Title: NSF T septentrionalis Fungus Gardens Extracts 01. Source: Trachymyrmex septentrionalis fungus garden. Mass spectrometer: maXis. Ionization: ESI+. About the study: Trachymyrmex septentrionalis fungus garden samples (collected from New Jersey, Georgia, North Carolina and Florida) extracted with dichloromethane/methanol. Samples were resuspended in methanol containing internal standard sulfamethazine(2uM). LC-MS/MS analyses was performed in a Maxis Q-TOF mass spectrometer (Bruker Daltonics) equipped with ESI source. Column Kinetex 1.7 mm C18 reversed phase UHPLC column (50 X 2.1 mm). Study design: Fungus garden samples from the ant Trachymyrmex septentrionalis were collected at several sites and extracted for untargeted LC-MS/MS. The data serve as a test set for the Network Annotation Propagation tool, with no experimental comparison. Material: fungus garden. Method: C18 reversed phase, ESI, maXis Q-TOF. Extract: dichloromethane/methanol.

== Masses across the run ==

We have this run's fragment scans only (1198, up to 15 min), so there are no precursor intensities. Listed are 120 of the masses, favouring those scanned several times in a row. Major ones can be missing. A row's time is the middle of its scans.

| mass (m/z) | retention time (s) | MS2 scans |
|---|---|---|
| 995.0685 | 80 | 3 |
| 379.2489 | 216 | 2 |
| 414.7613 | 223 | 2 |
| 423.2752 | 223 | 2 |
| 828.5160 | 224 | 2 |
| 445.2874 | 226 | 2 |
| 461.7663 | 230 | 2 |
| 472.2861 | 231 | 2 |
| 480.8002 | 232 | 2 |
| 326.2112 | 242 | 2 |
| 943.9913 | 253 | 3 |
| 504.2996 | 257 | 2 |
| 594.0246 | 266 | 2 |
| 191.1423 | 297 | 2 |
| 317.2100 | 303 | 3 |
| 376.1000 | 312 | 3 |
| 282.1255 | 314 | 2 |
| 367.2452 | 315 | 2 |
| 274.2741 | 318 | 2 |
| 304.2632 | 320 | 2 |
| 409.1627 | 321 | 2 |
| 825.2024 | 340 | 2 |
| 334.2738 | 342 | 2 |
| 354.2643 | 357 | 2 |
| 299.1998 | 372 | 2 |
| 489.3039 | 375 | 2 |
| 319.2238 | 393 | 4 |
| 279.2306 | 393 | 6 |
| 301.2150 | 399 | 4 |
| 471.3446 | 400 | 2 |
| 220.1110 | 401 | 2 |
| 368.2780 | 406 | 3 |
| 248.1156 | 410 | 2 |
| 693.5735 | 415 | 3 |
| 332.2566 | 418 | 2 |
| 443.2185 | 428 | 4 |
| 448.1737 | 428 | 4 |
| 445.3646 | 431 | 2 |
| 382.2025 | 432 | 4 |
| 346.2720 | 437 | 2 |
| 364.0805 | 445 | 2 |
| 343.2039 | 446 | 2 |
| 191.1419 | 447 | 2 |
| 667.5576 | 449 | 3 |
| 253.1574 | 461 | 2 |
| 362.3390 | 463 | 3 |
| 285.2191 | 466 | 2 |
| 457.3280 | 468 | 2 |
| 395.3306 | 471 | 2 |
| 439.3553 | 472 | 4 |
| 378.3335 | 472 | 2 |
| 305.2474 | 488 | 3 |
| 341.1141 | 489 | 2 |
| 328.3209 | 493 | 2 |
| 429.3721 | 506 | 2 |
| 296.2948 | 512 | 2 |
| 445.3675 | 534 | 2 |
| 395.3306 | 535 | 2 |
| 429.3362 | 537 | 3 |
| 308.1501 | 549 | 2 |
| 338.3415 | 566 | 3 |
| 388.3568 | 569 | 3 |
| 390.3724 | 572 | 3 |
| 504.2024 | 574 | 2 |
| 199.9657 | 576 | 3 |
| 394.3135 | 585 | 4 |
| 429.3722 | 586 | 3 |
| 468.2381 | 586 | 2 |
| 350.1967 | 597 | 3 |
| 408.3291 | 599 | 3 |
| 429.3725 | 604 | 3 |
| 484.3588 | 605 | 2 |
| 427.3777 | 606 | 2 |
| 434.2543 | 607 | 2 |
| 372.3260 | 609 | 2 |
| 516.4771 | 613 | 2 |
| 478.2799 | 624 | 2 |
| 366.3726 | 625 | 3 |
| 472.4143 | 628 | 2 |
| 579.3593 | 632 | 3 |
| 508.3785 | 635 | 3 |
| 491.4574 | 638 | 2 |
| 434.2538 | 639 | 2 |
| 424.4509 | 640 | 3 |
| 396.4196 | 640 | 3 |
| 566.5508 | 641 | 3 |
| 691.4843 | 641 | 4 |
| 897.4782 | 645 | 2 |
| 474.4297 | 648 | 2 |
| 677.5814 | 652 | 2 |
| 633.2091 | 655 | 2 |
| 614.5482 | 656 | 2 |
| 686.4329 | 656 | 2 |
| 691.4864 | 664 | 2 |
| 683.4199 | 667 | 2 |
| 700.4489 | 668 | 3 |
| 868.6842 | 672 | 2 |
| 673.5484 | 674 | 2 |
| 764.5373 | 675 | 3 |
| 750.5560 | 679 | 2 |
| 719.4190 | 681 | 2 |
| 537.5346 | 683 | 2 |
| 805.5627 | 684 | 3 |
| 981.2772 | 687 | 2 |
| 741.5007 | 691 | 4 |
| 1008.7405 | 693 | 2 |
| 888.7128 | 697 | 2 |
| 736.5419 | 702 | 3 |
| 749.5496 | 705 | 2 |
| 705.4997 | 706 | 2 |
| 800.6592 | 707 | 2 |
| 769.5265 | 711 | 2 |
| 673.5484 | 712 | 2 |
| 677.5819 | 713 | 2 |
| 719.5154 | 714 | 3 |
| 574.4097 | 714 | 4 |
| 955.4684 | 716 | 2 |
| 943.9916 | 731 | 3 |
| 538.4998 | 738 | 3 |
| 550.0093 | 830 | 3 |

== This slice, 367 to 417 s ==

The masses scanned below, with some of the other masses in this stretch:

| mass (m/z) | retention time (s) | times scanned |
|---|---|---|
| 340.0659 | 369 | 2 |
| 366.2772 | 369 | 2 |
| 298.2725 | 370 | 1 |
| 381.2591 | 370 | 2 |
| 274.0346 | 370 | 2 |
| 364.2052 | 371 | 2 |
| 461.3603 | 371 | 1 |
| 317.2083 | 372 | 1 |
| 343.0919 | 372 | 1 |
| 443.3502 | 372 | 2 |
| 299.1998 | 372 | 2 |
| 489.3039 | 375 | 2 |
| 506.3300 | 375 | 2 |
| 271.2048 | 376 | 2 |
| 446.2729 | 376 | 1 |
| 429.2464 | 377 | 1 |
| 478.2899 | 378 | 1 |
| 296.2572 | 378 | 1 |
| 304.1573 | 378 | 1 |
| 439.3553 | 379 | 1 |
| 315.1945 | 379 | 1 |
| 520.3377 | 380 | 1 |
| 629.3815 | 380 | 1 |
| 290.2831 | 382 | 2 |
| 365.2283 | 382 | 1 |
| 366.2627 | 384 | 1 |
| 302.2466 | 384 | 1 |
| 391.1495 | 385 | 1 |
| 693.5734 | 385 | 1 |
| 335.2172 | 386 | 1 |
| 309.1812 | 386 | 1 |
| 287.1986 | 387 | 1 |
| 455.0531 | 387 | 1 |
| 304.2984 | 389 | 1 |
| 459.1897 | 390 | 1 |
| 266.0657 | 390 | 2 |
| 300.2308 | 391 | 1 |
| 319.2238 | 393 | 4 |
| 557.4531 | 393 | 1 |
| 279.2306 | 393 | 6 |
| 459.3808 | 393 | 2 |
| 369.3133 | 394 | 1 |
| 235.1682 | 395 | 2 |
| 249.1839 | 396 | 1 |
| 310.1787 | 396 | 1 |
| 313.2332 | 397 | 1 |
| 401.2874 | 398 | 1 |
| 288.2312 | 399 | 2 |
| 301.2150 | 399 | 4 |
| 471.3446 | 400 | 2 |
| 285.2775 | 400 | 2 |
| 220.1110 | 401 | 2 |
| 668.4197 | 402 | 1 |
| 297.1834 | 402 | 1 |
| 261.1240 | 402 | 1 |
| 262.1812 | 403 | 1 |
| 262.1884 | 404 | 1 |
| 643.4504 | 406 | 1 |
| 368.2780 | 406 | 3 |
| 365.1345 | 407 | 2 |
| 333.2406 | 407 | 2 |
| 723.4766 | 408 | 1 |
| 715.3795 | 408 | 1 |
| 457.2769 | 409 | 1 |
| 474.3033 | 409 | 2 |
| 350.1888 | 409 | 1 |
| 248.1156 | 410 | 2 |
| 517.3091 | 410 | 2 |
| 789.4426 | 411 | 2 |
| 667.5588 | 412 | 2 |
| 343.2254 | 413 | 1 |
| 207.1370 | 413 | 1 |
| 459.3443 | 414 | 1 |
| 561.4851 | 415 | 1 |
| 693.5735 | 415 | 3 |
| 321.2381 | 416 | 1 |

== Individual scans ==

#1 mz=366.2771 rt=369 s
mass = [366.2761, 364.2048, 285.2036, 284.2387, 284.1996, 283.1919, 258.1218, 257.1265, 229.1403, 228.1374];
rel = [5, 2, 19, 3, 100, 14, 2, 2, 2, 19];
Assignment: Tentative formulas, best first: C25H36NO+, score 0.35.

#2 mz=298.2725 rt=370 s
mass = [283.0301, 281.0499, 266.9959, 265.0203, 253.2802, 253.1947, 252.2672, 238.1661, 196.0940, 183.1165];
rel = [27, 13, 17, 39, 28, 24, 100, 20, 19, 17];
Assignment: Composition C18H36NO2+; not identified further. This scan alone may not settle the call. Some main peaks are unassigned, so the spectrum may be mixed.

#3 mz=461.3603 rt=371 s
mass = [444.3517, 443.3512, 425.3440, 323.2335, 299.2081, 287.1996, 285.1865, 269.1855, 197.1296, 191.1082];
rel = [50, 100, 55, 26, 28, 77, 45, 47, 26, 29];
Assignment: Composition C29H49O4+; not identified further. This scan alone may not settle the call. Some main peaks are unassigned, so the spectrum may be mixed.

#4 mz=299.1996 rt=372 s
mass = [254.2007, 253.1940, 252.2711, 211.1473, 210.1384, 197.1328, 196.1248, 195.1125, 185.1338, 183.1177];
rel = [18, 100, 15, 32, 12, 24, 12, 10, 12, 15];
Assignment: Composition C20H27O2+; not identified further. This scan alone may not settle the call.
Peak assignments:
  253.1940 = C19H25+ loss of CH2O2
  211.1473 = C16H19+ loss of C4H8O2
  197.1328 = C15H17+
  196.1248 = C15H16+•

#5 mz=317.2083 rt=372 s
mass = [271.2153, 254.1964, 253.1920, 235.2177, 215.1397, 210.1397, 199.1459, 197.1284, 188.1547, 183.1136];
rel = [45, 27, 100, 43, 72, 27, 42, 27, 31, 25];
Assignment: Composition C18H30NaO3+; not identified further. This scan alone may not settle the call.

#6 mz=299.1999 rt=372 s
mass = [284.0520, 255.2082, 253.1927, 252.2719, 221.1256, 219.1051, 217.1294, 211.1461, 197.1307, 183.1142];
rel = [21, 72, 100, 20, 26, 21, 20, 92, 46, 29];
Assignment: Best ion formula, uncertain: C20H27O2+. Some main peaks are unassigned, so the spectrum may be mixed.

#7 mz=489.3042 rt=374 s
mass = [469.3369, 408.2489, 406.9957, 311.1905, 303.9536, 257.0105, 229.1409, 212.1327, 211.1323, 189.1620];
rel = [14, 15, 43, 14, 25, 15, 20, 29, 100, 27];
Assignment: Best ion formula, uncertain: C25H45O9+. This ion alone may not settle the call. Some main peaks are unassigned, so the spectrum may be mixed.

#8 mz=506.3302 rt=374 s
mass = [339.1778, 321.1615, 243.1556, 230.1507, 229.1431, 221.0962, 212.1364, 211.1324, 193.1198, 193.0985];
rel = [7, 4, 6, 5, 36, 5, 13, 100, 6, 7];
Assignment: Best ion formula, uncertain: C25H48NO9+. This scan alone may not settle the call.
Peak assignments:
  229.1431 = C12H21O4+
  221.0962 = C16H13O+
  211.1324 = C12H19O3+

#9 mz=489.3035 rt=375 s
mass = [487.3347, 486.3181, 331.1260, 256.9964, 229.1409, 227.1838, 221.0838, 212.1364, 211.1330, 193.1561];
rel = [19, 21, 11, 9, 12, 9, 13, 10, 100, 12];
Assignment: Best ion formula, uncertain: C25H45O9+. This ion alone may not settle the call.
Peak assignments:
  211.1330 = C12H19O3+

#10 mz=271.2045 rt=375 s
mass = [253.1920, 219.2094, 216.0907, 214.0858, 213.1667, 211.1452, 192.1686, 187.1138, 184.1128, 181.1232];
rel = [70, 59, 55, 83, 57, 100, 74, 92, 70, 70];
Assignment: Best ion formula, uncertain: C19H27O+. Possibly formed in the source.

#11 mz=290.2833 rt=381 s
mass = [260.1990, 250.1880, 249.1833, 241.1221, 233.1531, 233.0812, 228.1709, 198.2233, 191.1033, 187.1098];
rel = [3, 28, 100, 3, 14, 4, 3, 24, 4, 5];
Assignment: Best ion formula, uncertain: C20H36N+. Some main peaks are unassigned, so the spectrum may be mixed.

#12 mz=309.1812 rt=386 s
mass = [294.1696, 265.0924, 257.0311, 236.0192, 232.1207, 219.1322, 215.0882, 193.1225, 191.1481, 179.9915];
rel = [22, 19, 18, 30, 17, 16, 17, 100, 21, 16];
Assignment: Best ion formula, uncertain: C16H25N2O4+.

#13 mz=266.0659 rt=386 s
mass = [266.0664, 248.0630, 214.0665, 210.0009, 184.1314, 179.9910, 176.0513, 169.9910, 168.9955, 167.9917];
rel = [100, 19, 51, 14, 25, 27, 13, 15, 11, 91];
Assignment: Best ion formula, uncertain: C13H16NOS2+. This scan alone may not settle the call. Some main peaks are unassigned, so the spectrum may be mixed.

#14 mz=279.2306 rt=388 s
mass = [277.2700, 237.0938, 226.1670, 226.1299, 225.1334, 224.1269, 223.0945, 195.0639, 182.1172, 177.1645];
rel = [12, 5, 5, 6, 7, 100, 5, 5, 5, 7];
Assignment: Best ion formula, uncertain: C18H31O2+. This scan alone may not settle the call. Some main peaks are unassigned, so the spectrum may be mixed.

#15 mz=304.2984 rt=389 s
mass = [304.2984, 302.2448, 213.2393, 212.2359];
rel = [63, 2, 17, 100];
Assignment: Composition C21H38N+; not identified further. This scan alone may not settle the call.

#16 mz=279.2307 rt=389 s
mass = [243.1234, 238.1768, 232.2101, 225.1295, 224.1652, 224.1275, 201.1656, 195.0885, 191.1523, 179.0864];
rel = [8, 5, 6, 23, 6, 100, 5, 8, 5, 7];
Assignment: Best ion formula, uncertain: C18H31O2+. Some main peaks are unassigned, so the spectrum may be mixed.

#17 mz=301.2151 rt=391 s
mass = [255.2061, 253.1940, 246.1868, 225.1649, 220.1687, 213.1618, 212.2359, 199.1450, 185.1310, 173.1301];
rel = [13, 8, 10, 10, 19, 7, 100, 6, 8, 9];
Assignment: Composition C20H29O2+; not identified further. This scan alone may not settle the call. Some main peaks are unassigned, so the spectrum may be mixed.

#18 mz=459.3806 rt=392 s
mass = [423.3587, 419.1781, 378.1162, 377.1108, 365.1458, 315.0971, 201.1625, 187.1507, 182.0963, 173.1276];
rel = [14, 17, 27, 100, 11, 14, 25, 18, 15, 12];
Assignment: Best ion formula, uncertain: C30H51O3+. This scan alone may not settle the call. Some main peaks are unassigned, so the spectrum may be mixed.

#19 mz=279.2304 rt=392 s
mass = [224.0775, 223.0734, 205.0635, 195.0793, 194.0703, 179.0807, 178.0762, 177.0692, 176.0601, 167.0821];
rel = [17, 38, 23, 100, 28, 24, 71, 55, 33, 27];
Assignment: Best ion formula, uncertain: C18H31O2+. This scan alone may not settle the call. Some main peaks are unassigned, so the spectrum may be mixed.

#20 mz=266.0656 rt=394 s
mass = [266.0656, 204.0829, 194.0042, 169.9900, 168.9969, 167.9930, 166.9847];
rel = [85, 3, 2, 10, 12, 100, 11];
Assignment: Tentatively 2-(1,3-benzothiazol-2-ylsulfanyl)cyclohexan-1-ol, OC1CCCCC1Sc1nc2ccccc2s1 (C13H15NOS2, [M+H]+). Likely class: Benzothiazoles. This scan alone may not settle the call.
Possible structures for C13H15NOS2 [M+H]+ (probability):
  2-(1,3-benzothiazol-2-ylsulfanyl)cyclohexan-1-ol, OC1CCCCC1Sc1nc2ccccc2s1 (0.57)
  something else (0.43)
Peak assignments:
  266.0656 = C13H16NOS2+ (precursor)
  167.9930 = C7H6NS2+ loss of C6H10O
  166.9847 = C7H5NS2+•

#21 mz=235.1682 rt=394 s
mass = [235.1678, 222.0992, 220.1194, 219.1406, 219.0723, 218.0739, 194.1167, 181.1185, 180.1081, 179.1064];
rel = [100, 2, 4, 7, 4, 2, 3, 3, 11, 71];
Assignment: Best ion formula, uncertain: C15H23O2+. This scan alone may not settle the call.
Peak assignments:
  235.1678 = C15H23O2+ (precursor)
  179.1064 = C11H15O2+ loss of C4H8

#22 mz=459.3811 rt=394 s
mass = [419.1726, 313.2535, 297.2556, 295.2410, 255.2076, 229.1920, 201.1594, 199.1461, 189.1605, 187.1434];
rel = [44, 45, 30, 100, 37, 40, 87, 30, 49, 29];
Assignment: Best ion formula, uncertain: C30H51O3+. Some main peaks are unassigned, so the spectrum may be mixed.

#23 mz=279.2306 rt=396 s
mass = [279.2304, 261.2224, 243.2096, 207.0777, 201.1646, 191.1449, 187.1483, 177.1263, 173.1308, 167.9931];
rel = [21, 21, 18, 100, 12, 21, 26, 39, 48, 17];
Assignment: Best ion formula, uncertain: C18H31O2+. This scan alone may not settle the call. Some main peaks are unassigned, so the spectrum may be mixed.

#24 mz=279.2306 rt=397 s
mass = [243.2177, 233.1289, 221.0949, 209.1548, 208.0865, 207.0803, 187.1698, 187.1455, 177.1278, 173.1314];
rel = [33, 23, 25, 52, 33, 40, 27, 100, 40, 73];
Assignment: Best ion formula, uncertain: C18H31O2+. This scan alone may not settle the call. Some main peaks are unassigned, so the spectrum may be mixed.

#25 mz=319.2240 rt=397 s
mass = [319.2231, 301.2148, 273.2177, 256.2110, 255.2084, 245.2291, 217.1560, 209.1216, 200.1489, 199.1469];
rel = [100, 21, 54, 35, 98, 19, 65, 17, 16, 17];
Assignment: Best ion formula, uncertain: C18H32NaO3+. This ion alone may not settle the call.
Peak assignments:
  319.2231 = C18H32NaO3+ (precursor)
  301.2148 = C18H30NaO2+ loss of H2O
  273.2177 = C17H30NaO+ loss of CH2O2
  217.1560 = C13H22NaO+

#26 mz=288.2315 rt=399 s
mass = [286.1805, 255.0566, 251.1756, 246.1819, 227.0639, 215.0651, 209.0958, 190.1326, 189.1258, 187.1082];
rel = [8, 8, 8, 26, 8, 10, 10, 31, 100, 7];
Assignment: Best ion formula, uncertain: C19H30NO+. This scan alone may not settle the call.

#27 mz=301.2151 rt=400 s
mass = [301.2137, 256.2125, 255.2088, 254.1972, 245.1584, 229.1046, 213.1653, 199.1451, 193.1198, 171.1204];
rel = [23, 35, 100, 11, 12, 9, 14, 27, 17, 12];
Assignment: Composition C20H29O2+; not identified further. This scan alone may not settle the call.

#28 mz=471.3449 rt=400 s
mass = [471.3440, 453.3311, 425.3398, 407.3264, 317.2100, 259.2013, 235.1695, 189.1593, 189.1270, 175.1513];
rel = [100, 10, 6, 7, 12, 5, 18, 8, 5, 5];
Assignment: Best ion formula, uncertain: C30H47O4+.

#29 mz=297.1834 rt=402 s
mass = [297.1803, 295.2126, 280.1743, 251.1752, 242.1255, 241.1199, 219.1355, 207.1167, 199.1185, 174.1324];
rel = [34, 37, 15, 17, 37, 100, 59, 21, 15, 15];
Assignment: Neutral losses: C4H8 to 241.1199, C6H6 to 219.1355.

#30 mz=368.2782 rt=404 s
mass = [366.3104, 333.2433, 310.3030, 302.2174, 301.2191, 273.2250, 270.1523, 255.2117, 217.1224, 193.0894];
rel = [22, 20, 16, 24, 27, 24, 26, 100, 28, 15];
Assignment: Best ion formula, uncertain: C21H38NO4+. Some main peaks are unassigned, so the spectrum may be mixed.

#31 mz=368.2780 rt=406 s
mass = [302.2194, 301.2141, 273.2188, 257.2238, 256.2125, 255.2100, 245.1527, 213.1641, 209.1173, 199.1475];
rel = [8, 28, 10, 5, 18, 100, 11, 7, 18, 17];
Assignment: Composition C21H38NO4+; not identified further. This scan alone may not settle the call.
Peak assignments:
  255.2100 = C19H27+
  209.1173 = C12H17O3+
  199.1475 = C15H19+

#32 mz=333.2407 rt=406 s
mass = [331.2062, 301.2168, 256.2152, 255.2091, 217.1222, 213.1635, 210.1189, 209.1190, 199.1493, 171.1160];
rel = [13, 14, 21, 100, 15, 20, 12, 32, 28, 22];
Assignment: Composition C21H33O3+; not identified further. This scan alone may not settle the call.

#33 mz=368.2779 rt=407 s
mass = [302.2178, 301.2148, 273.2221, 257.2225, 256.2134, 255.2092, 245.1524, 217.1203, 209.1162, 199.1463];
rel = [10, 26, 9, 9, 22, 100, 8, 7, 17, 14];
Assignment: Composition C21H38NO4+; not identified further. This scan alone may not settle the call.

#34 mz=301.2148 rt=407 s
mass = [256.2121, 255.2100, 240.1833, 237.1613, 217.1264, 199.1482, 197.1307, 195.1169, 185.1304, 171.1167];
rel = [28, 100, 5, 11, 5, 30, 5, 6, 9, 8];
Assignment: Best ion formula, uncertain: C20H29O2+. This scan alone may not settle the call.
Possible structures (probability):
  (Ent-7alpha)-7-Hydroxy-8(14),15-pimaradien-19-oic acid, C=CC1(C)C=C2C(O)CC3C(C)(C(=O)O)CCCC3(C)C2CC1 as [M+H-H2O]+ (0.12)
  dehydroabietic acid, CC(C)c1ccc2c(c1)CCC1C(C)(C(=O)O)CCCC21C as [M+H]+ (0.03)
  something else (0.85)
Peak assignments:
  255.2100 = C19H27+ loss of CH2O2
  199.1482 = C15H19+
  171.1167 = C13H15+

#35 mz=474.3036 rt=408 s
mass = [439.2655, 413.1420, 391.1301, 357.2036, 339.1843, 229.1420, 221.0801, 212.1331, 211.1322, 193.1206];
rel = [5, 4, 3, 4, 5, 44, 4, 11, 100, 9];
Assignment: Best ion formula, uncertain: C24H44NO8+. This scan alone may not settle the call.
Peak assignments:
  211.1322 = C12H19O3+

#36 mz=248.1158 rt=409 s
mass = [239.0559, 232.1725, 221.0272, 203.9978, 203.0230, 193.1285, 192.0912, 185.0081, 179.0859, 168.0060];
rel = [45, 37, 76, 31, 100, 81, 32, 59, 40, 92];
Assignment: Best ion formula, uncertain: C10H19ClN3O2+. This scan alone may not settle the call. Some main peaks are unassigned, so the spectrum may be mixed.

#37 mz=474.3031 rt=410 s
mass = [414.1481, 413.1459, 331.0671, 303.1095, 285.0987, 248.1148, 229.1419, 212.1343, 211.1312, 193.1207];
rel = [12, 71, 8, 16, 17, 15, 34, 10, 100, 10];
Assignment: Best ion formula, uncertain: C24H44NO8+. This scan alone may not settle the call.

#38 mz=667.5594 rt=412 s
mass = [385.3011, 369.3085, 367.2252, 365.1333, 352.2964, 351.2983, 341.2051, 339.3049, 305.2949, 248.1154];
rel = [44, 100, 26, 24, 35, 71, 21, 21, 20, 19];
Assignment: Best ion formula, uncertain: C39H75N2O6+. This scan alone may not settle the call.

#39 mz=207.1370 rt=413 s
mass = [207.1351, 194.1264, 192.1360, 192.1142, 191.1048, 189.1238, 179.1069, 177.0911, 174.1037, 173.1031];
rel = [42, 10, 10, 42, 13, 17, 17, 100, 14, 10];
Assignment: Best ion formula, uncertain: C13H19O2+.
Peak assignments:
  192.1142 = C12H16O2+•
  179.1069 = C11H15O2+ loss of C2H4
  177.0911 = C11H13O2+ loss of C2H6
  174.1037 = C12H14O+•

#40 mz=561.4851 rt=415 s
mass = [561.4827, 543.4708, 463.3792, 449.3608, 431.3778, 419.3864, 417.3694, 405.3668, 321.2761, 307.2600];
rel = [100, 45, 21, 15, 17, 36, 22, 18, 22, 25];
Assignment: Tentative formulas, best first: C31H65N2O6+, score 0.11.

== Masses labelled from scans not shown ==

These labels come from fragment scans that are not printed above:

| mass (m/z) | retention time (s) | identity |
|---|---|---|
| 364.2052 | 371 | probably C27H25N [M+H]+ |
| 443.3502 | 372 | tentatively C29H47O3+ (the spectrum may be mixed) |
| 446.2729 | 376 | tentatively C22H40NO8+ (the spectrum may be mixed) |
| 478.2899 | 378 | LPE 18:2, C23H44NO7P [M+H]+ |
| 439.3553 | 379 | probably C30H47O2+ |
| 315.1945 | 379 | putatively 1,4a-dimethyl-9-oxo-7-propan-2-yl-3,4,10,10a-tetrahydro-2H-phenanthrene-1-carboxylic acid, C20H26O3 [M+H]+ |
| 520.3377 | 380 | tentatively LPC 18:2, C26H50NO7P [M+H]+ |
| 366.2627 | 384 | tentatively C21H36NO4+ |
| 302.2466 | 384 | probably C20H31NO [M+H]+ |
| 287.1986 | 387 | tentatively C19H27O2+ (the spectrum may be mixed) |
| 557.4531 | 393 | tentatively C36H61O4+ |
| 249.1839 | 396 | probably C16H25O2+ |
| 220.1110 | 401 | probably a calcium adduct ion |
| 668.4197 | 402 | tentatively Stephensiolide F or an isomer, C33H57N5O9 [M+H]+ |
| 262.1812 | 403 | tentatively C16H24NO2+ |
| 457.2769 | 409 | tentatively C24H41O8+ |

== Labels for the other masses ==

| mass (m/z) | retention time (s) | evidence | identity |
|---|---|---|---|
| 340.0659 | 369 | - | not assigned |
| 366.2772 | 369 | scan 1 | not assigned |
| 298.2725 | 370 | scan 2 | probably C18H36NO2+ (the spectrum may be mixed) |
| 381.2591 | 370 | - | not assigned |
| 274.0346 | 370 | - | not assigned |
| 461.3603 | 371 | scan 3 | probably C29H49O4+ (the spectrum may be mixed) |
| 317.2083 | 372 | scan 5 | probably C18H30NaO3+ |
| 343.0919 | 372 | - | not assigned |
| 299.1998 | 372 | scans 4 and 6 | probably C20H27O2+ |
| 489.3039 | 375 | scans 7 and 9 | tentatively C25H45O9+ (the spectrum may be mixed) |
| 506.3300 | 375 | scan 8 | tentatively C25H48NO9+ |
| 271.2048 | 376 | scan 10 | tentatively C19H27O+ |
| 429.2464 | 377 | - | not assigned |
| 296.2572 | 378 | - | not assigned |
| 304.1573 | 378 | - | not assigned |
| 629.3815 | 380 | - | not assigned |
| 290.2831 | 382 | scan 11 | tentatively C20H36N+ (the spectrum may be mixed) |
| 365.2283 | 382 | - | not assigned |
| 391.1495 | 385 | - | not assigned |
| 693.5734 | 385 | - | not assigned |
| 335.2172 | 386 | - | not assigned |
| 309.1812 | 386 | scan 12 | tentatively C16H25N2O4+ |
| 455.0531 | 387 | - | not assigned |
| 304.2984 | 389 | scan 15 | probably C21H38N+ |
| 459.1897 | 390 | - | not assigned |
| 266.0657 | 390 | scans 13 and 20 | tentatively 2-(1,3-benzothiazol-2-ylsulfanyl)cyclohexan-1-ol, C13H15NOS2 [M+H]+, usually a lab contaminant |
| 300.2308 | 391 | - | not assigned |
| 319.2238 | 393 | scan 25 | tentatively C18H32NaO3+ |
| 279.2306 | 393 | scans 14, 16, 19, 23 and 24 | tentatively C18H31O2+ (the spectrum may be mixed) |
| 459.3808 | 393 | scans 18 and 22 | tentatively C30H51O3+ (the spectrum may be mixed) |
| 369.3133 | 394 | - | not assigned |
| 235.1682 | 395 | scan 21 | tentatively C15H23O2+ |
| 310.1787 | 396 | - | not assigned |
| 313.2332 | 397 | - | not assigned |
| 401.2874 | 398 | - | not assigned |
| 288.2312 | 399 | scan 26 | tentatively C19H30NO+ |
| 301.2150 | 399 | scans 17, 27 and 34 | probably C20H29O2+ (the spectrum may be mixed) |
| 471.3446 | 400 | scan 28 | tentatively C30H47O4+ |
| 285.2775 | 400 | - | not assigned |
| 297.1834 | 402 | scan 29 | not assigned |
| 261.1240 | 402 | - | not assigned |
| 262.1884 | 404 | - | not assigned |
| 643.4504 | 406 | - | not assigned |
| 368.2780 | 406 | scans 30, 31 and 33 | tentatively C21H38NO4+ (the spectrum may be mixed) |
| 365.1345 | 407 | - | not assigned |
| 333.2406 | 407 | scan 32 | probably C21H33O3+ |
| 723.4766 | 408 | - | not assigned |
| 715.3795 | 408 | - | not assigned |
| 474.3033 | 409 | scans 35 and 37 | tentatively C24H44NO8+ |
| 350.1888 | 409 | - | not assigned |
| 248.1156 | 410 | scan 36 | tentatively C10H19ClN3O2+ (the spectrum may be mixed) |
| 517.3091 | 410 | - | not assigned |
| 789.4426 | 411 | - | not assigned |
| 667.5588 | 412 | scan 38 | tentatively C39H75N2O6+ |
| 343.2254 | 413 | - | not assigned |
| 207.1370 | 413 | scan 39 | tentatively C13H19O2+ |
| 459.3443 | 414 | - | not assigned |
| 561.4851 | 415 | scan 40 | not assigned |
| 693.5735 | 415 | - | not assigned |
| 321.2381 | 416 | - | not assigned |